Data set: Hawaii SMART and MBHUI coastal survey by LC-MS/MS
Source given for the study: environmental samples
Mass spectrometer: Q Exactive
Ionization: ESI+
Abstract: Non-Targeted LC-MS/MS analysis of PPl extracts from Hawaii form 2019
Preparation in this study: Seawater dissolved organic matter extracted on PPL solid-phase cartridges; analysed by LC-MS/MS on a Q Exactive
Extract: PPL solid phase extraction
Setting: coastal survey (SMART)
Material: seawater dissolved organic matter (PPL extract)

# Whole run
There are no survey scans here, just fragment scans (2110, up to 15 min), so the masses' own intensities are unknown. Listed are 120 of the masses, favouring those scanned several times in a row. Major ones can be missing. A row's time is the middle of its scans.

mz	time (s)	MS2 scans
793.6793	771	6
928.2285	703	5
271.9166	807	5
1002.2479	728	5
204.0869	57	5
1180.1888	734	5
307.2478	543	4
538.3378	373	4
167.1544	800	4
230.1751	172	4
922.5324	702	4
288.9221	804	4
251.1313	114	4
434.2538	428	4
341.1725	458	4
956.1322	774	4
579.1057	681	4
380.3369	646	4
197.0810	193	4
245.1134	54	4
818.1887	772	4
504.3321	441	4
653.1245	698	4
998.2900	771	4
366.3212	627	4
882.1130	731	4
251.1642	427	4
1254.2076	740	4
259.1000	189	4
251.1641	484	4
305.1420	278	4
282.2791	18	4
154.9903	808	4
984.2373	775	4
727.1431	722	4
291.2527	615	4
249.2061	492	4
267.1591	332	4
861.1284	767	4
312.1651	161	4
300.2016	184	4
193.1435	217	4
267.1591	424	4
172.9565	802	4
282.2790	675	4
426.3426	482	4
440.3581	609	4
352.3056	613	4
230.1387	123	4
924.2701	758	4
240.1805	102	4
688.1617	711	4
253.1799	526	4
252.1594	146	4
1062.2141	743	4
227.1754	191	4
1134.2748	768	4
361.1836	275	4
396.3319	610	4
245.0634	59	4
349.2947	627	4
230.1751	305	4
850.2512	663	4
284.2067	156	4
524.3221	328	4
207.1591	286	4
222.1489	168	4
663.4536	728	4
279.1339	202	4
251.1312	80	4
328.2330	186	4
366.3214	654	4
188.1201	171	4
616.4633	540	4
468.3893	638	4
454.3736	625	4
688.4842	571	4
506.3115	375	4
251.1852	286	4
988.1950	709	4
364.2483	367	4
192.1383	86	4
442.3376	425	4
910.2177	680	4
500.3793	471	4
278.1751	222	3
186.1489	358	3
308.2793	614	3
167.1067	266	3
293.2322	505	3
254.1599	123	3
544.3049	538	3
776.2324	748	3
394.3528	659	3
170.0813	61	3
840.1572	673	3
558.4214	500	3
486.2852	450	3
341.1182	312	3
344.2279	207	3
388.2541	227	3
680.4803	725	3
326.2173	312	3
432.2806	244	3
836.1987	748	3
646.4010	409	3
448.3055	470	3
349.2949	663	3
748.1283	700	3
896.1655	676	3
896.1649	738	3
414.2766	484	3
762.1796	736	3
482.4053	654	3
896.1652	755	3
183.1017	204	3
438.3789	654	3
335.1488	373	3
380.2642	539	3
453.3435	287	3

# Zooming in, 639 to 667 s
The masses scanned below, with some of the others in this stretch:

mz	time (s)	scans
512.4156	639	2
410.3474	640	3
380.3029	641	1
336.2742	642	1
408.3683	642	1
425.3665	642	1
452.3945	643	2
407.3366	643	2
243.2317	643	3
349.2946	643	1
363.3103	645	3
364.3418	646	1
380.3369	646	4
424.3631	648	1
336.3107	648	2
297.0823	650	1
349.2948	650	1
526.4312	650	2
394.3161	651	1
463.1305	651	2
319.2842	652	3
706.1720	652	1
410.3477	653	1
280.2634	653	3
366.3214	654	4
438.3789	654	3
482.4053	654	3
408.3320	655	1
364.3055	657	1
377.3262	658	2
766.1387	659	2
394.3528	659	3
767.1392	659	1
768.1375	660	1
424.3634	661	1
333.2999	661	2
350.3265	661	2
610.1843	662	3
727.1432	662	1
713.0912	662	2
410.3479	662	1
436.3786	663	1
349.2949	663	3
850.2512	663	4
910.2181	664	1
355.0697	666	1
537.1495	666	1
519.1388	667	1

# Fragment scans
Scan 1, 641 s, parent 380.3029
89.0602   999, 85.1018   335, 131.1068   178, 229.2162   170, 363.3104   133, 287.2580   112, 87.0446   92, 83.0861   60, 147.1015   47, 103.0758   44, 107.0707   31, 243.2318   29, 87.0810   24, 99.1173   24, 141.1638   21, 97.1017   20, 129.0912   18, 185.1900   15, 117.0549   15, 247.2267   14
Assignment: Small ions: 131.1068 C7H15O2+, 89.0602 C4H9O2+, 87.0446 C4H7O2+, 85.1018 C6H13+, 83.0861 C6H11+. Possible markers: 89.0602 (polyethylene glycol unit).

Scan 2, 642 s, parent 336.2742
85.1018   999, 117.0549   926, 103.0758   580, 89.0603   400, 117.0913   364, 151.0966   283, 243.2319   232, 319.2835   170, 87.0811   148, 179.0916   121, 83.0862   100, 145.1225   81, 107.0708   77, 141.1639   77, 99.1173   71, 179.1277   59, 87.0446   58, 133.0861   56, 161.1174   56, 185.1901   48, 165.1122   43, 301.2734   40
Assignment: Ion C17H38NO5+, likely [M+NH4]+ of C17H34O5; structure open. Confidence 0.86.

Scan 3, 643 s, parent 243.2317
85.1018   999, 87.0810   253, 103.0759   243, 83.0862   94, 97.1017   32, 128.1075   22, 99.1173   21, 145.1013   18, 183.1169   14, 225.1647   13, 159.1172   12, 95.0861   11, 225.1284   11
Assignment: Assigned ions: 103.0759 C5H11O2+, 87.0810 C5H11O+, 85.1018 C6H13+, 83.0862 C6H11+. Composition C15H31O2+; not identified further. Confidence 1.00.

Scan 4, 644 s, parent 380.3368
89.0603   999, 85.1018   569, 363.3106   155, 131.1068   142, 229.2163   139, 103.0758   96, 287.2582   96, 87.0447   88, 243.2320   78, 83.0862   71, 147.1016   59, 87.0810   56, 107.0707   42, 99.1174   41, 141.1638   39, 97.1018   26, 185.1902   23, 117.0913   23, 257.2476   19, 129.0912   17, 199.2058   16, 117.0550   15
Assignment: Assigned product ions: 363.3106 C20H43O5+, 287.2582 C17H35O3+, 131.1068 C7H15O2+, 103.0758 C5H11O2+, 87.0447 C4H7O2+, 85.1018 C6H13+. [M+NH4]+ of C20H42O5: 3,6,9,12-Tetraoxatetracosan-1-ol, CCCCCCCCCCCCOCCOCCOCCOCCO, or an isomer much like it. Confidence 0.91. Likely class: Organooxygen compounds.
Ranked candidates for C20H42O5 [M+NH4]+: 3,6,9,12-Tetraoxatetracosan-1-ol, CCCCCCCCCCCCOCCOCCOCCOCCO, p=0.32; CCCCCCCCCCOCCOCCOCC(C)OCC(C)O (in silico), p=0.07; other, p=0.61

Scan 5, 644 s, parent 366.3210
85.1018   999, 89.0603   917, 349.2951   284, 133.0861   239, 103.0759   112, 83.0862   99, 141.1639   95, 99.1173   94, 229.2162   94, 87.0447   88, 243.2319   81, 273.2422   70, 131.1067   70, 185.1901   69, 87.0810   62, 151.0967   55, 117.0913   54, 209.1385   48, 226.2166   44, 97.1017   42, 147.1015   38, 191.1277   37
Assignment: Peaks explained: 349.2951 C19H41O5+, 103.0759 C5H11O2+, 85.1018 C6H13+. Ion C19H44NO5+, likely [M+NH4]+ of C19H40O5; structure open. Confidence 0.99. Likely class: Organooxygen compounds.

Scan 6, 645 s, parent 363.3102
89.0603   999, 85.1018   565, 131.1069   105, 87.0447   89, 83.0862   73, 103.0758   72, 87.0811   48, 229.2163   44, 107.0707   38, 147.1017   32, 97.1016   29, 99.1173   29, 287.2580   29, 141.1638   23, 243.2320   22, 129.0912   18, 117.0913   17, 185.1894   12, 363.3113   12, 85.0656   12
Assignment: Elutes with scan 4, and the two masses fit one molecule, C20H42O5, as [M+NH4]+ there and [M+H]+ here. That would make the ion C20H43O5+.

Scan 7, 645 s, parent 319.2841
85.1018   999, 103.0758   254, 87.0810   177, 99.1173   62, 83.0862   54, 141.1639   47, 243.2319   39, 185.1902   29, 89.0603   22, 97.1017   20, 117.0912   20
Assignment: Fragments: 103.0758 C5H11O2+, 87.0810 C5H11O+, 85.1018 C6H13+. Composition C18H39O4+; not identified further. Confidence 1.00. Likely class: Organooxygen compounds.

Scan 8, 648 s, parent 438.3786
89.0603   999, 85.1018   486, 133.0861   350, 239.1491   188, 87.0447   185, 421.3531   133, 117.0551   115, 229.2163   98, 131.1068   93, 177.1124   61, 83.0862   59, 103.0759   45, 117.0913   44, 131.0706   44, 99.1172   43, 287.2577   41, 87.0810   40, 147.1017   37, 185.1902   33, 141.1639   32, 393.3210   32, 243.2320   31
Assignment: Peaks explained: 421.3531 C23H49O6+, 239.1491 C10H23O6+, 229.2163 C14H29O2+, 117.0551 C5H9O3+, 87.0447 C4H7O2+, 85.1018 C6H13+. Ion C23H52NO6+, likely [M+NH4]+ of C23H48O6; structure open. Confidence 0.95. Likely class: Organooxygen compounds.

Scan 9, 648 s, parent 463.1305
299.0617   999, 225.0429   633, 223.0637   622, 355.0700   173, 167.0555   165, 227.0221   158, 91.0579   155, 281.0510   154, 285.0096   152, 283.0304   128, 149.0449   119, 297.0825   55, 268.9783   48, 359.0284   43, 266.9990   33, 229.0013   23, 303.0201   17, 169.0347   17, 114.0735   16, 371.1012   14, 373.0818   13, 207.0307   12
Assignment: Fragment formulas: 355.0700 C19H10F3N2O2+, 297.0825 C20H10FN2+, 91.0579 C4H11S+. [M+H-2H2O]+ of C23H25F3N2O5S; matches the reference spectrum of CC1CN(c2ccc(OC(F)(F)F)cc2)CC(C)N1S(=O)(=O)c1cccc2c1CC(C(=O)O)C2.

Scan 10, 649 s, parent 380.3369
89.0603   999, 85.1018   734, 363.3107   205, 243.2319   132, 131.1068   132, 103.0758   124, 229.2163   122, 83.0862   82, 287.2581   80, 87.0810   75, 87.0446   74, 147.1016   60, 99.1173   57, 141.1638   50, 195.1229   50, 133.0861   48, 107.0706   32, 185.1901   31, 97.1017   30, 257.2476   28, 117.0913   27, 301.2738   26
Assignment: Fragments: 363.3107 C20H43O5+, 85.1018 C6H13+. [M+NH4]+ of C20H42O5: 3,6,9,12-Tetraoxatetracosan-1-ol, CCCCCCCCCCCCOCCOCCOCCOCCO, or an isomer much like it. Confidence 0.91. Likely class: Organooxygen compounds.
Ranked candidates for C20H42O5 [M+NH4]+: 3,6,9,12-Tetraoxatetracosan-1-ol, CCCCCCCCCCCCOCCOCCOCCOCCO, p=0.32; CCCCCCCCCCOCCOCCOCC(C)OCC(C)O (in silico), p=0.07; other, p=0.61

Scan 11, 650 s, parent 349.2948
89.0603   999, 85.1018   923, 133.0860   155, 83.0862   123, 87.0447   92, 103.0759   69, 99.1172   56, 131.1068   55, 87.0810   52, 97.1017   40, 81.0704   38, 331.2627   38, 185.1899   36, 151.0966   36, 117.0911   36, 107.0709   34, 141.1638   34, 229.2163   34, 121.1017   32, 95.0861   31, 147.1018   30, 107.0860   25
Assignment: Elutes with scan 5, and the two masses fit one molecule, C19H40O5, as [M+NH4]+ there and [M+H]+ here. That would make the ion C19H41O5+.

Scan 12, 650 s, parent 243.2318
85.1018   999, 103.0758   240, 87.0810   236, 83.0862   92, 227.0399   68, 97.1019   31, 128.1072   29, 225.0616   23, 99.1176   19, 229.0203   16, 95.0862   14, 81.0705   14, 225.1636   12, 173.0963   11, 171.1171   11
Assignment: Assigned ions: 103.0758 C5H11O2+, 87.0810 C5H11O+, 85.1018 C6H13+, 83.0862 C6H11+. Composition C15H31O2+; not identified further. Confidence 1.00.

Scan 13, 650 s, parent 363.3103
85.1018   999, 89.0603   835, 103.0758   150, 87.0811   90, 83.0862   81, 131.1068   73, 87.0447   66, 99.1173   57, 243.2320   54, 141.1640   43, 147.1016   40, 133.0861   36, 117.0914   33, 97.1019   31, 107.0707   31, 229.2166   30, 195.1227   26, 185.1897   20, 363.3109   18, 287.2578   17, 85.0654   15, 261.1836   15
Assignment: Appears at about the same time as scan 4, and together they fit one molecule, C20H42O5, as [M+NH4]+ there and [M+H]+ here. The ion is then C20H43O5+.

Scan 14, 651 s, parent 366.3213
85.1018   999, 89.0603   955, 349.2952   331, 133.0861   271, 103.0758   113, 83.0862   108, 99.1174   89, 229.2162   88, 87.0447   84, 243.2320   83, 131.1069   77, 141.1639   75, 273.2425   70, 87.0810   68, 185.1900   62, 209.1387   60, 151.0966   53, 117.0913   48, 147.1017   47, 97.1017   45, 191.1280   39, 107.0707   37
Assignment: Assigned product ions: 349.2952 C19H41O5+, 85.1018 C6H13+. Ion C19H44NO5+, likely [M+NH4]+ of C19H40O5; structure open. Confidence 0.99. Likely class: Organooxygen compounds.

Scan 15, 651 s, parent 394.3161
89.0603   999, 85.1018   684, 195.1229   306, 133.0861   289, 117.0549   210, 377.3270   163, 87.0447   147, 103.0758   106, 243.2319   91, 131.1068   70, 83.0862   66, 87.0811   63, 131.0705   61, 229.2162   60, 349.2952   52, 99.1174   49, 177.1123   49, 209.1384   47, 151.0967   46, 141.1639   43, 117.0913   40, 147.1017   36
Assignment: Fragment formulas: 195.1229 C8H19O5+, 133.0861 C6H13O3+, 89.0603 C4H9O2+, 85.1018 C6H13+. Ion C20H44NO6+, likely [M+NH4]+ of C20H40O6; structure open. Confidence 0.98. Likely class: Carboxylic acids and derivatives.

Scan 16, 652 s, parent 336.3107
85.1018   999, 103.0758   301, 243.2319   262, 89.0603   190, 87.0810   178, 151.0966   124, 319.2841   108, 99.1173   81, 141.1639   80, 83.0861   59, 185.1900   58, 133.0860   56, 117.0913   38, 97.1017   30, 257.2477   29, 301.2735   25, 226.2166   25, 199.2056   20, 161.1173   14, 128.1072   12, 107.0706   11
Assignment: Peaks explained: 103.0758 C5H11O2+, 85.1018 C6H13+. Tentatively Triethylene Glycol Monododecyl Ether, CCCCCCCCCCCCOCCOCCOCCO or a related isomer (C18H38O4, [M+NH4]+). Confidence 0.60. Likely class: Organooxygen compounds.

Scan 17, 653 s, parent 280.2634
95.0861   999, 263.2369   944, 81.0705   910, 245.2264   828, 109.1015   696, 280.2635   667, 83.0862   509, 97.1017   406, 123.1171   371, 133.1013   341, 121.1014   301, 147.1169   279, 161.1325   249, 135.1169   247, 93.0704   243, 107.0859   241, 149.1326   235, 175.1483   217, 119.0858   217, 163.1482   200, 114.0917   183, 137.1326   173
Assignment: Assigned product ions: 263.2369 C18H31O+, 245.2264 C18H29+, 95.0861 C7H11+, 81.0705 C6H9+. Composition C18H34NO+; not identified further. Confidence 0.99. Likely class: Fatty Acyls.

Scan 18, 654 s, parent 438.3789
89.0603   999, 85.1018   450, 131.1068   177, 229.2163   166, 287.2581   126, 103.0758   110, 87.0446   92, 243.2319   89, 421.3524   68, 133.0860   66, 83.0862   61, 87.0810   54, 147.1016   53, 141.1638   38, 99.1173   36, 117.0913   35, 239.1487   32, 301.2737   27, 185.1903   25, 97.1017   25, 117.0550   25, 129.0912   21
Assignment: Assigned ions: 131.1068 C7H15O2+, 85.1018 C6H13+. Ion C23H52NO6+, likely [M+NH4]+ of C23H48O6; structure open. Confidence 0.96. Likely class: Organooxygen compounds.

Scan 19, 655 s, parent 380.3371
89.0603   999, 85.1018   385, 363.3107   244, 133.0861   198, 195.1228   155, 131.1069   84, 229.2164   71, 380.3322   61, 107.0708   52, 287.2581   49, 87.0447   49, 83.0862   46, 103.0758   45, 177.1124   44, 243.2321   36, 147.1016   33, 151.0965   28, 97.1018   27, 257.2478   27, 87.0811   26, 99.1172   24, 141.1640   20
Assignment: Fragments: 363.3107 C20H43O5+, 195.1228 C8H19O5+, 85.1018 C6H13+. [M+NH4]+ of C20H42O5: 3,6,9,12-Tetraoxatetracosan-1-ol, CCCCCCCCCCCCOCCOCCOCCOCCO, or an isomer much like it. Confidence 0.91. Likely class: Organooxygen compounds.
Ranked candidates for C20H42O5 [M+NH4]+: 3,6,9,12-Tetraoxatetracosan-1-ol, CCCCCCCCCCCCOCCOCCOCCOCCO, p=0.32; CCCCCCCCCCOCCOCCOCC(C)OCC(C)O (in silico), p=0.07; other, p=0.61

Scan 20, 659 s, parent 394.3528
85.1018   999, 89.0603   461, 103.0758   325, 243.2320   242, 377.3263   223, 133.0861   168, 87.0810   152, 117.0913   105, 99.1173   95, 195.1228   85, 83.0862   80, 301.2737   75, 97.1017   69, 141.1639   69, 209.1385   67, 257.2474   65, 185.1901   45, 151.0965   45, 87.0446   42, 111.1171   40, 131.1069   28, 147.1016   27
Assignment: Assigned product ions: 103.0758 C5H11O2+, 85.1018 C6H13+. Ion C21H48NO5+, likely [M+NH4]+ of C21H44O5; structure open. Confidence 0.96. Likely class: Organooxygen compounds.
Ranked candidates for C21H44O5 [M+NH4]+: CCCCCCCCCCOCCOCC(C)OCC(C)OCC(C)O (in silico), p=0.10; other, p=0.90

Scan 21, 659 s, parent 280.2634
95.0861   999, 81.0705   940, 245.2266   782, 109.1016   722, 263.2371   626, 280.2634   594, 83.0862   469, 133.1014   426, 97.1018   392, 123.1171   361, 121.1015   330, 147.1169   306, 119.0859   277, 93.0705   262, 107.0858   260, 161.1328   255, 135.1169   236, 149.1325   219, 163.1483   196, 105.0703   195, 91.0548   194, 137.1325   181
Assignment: Composition C18H34NO+; not identified further. Confidence 0.99. Likely class: Fatty Acyls.

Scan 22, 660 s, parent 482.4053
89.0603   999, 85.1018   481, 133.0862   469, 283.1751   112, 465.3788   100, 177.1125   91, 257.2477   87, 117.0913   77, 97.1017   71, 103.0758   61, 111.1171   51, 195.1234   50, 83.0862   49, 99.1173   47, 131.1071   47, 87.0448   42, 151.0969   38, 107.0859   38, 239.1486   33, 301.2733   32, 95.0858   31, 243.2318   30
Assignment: Fragment formulas: 283.1751 C12H27O7+, 85.1018 C6H13+. Ion C25H56NO7+, likely [M+NH4]+ of C25H52O7; structure open. Confidence 0.95. Likely class: Organooxygen compounds.

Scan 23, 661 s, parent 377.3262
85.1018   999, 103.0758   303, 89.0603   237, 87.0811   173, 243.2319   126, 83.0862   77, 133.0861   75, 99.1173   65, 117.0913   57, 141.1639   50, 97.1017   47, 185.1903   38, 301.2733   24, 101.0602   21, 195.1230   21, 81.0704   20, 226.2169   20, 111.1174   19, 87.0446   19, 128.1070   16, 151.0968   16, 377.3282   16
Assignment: Comes out with scan 20, and together they fit one molecule, C21H44O5, as [M+NH4]+ there and [M+H]+ here. The ion is then C21H45O5+.

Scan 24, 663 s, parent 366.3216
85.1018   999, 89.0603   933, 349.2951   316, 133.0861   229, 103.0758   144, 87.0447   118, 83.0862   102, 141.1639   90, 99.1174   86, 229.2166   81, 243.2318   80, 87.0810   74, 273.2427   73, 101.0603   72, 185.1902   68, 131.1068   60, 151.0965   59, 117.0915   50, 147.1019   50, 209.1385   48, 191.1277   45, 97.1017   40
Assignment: Assigned ions: 349.2951 C19H41O5+, 103.0758 C5H11O2+, 85.1018 C6H13+. Ion C19H44NO5+, likely [M+NH4]+ of C19H40O5; structure open. Confidence 0.99. Likely class: Organooxygen compounds.

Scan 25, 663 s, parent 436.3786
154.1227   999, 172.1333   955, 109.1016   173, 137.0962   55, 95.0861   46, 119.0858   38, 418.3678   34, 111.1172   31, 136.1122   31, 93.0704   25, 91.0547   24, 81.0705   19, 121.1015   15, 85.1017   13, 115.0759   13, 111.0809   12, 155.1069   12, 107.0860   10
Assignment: Assigned product ions: 172.1333 C9H18NO2+, 154.1227 C9H16NO+, 109.1016 C8H13+, 95.0861 C7H11+. Level 3: related to FA 18:1 amide of gamma-aminobutyric acid, with +C5H8 (+68.0626 Da). That gives C27H49NO3 ([M+H]+). The scaffold is a hypothesis.

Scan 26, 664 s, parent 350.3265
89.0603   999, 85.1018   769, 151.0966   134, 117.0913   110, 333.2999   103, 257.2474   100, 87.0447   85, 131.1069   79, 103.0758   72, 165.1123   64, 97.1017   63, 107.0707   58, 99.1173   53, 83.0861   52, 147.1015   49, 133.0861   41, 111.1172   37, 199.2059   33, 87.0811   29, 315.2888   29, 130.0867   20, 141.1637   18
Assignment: Ion C19H44NO4+, likely [M+NH4]+ of C19H40O4; structure open. Confidence 0.96. Likely class: Organooxygen compounds.
Ranked candidates for C19H40O4 [M+NH4]+: 2-[2-(2-tridecoxyethoxy)ethoxy]ethanol, CCCCCCCCCCCCCOCCOCCOCCO, p=0.46; 2-[2-[2-(11-methyldodecoxy)ethoxy]ethoxy]ethanol, CC(C)CCCCCCCCCCOCCOCCOCCO, p=0.05; CCCCCCCCCCCCOCCCOCCOCCO (in silico), p=0.03; other, p=0.46

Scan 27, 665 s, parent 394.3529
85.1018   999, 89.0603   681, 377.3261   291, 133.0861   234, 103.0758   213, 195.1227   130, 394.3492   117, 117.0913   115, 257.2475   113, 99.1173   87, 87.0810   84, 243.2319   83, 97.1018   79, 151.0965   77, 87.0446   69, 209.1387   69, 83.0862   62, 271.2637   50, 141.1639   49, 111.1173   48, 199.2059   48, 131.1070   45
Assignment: Assigned product ions: 377.3261 C21H45O5+, 85.1018 C6H13+. Ion C21H48NO5+, likely [M+NH4]+ of C21H44O5; structure open. Confidence 0.98. Likely class: Organooxygen compounds.
Ranked candidates for C21H44O5 [M+NH4]+: 2-[2-[2-(2-tridecoxyethoxy)ethoxy]ethoxy]ethanol, CCCCCCCCCCCCCOCCOCCOCCOCCO, p=0.27; CCCCCCCCCCCCOCCCOCCOCCOCCO (in silico), p=0.04; other, p=0.69

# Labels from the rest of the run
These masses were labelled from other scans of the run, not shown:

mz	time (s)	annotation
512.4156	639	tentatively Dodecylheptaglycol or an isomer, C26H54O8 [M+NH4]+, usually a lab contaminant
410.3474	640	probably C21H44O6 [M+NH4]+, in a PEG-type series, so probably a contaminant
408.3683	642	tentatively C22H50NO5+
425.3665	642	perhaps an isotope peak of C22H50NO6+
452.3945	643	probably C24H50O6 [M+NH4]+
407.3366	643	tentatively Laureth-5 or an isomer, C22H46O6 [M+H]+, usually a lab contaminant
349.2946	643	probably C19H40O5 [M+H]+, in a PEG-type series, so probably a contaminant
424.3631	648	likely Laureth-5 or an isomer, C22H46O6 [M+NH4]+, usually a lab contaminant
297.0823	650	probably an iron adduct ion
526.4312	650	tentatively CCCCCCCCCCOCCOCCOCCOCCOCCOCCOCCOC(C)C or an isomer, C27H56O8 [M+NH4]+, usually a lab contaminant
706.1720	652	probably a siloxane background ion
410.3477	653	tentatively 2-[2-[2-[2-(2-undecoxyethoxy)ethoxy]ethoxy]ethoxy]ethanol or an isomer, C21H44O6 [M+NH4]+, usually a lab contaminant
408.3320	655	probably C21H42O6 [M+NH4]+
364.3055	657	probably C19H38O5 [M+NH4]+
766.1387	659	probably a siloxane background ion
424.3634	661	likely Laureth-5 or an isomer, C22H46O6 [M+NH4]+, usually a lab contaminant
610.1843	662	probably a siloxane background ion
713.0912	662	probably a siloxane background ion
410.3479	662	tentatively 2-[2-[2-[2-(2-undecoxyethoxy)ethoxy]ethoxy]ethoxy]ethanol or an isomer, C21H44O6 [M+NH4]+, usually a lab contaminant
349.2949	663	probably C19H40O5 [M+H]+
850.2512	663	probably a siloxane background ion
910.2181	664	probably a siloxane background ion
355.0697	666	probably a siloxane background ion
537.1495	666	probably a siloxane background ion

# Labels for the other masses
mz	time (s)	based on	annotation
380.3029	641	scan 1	unknown
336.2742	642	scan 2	probably C17H34O5 [M+NH4]+
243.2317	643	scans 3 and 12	C15H31O2+
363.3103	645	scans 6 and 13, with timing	probably [M+H]+ of the molecule that gives 380.3369 (3,6,9,12-Tetraoxatetracosan-1-ol or an isomer), usually a lab contaminant
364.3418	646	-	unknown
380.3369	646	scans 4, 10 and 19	3,6,9,12-Tetraoxatetracosan-1-ol or an isomer, C20H42O5 [M+NH4]+, usually a lab contaminant
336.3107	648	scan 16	tentatively Triethylene Glycol Monododecyl Ether or an isomer, C18H38O4 [M+NH4]+, usually a lab contaminant
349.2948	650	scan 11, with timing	probably [M+H]+ of the molecule that gives 366.3214 (C19H40O5), in a PEG-type series, so probably a contaminant
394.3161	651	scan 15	probably C20H40O6 [M+NH4]+
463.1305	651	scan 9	putatively CC1CN(c2ccc(OC(F)(F)F)cc2)CC(C)N1S(=O)(=O)c1cccc2c1CC(C(=O)O)C2, C23H25F3N2O5S [M+H-2H2O]+
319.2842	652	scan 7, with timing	probably [M+H]+ of the molecule that gives 336.3107 (tentatively Triethylene Glycol Monododecyl Ether or an isomer), usually a lab contaminant
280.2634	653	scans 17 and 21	C18H34NO+
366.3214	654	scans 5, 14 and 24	probably C19H40O5 [M+NH4]+, in a PEG-type series, so probably a contaminant
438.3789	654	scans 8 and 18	probably C23H48O6 [M+NH4]+, in a PEG-type series, so probably a contaminant
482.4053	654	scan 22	probably C25H52O7 [M+NH4]+, in a PEG-type series, so probably a contaminant
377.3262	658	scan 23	probably C21H44O5 [M+H]+
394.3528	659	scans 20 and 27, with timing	probably [M+NH4]+ of the molecule that gives 377.3262 (C21H44O5)
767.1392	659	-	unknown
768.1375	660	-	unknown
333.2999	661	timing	probably [M+H]+ of the molecule that gives 350.3265 (C19H40O4), in a PEG-type series, so probably a contaminant
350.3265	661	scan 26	probably C19H40O4 [M+NH4]+, in a PEG-type series, so probably a contaminant
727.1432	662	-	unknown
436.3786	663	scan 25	probably C27H49NO3 [M+H]+
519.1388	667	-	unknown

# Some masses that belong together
- At 646 s, 2 masses probably come from one molecule, 3,6,9,12-Tetraoxatetracosan-1-ol or an isomer (C20H42O5), usually a lab contaminant: 380.3369 [M+NH4]+ and 363.3103 [M+H]+.
- At 648 s, 2 masses probably come from one molecule, tentatively Triethylene Glycol Monododecyl Ether or an isomer (C18H38O4), usually a lab contaminant: 336.3107 [M+NH4]+ and 319.2842 [M+H]+.
- At 654 s, 2 masses probably come from one molecule, C19H40O5, in a PEG-type series, so probably a contaminant: 366.3214 [M+NH4]+ and 349.2948 [M+H]+.
- At 658 s, 2 masses probably come from one molecule, C21H44O5: 377.3262 [M+H]+ and 394.3528 [M+NH4]+.
- At 661 s, 2 masses probably come from one molecule, C19H40O4, in a PEG-type series, so probably a contaminant: 350.3265 [M+NH4]+ and 333.2999 [M+H]+.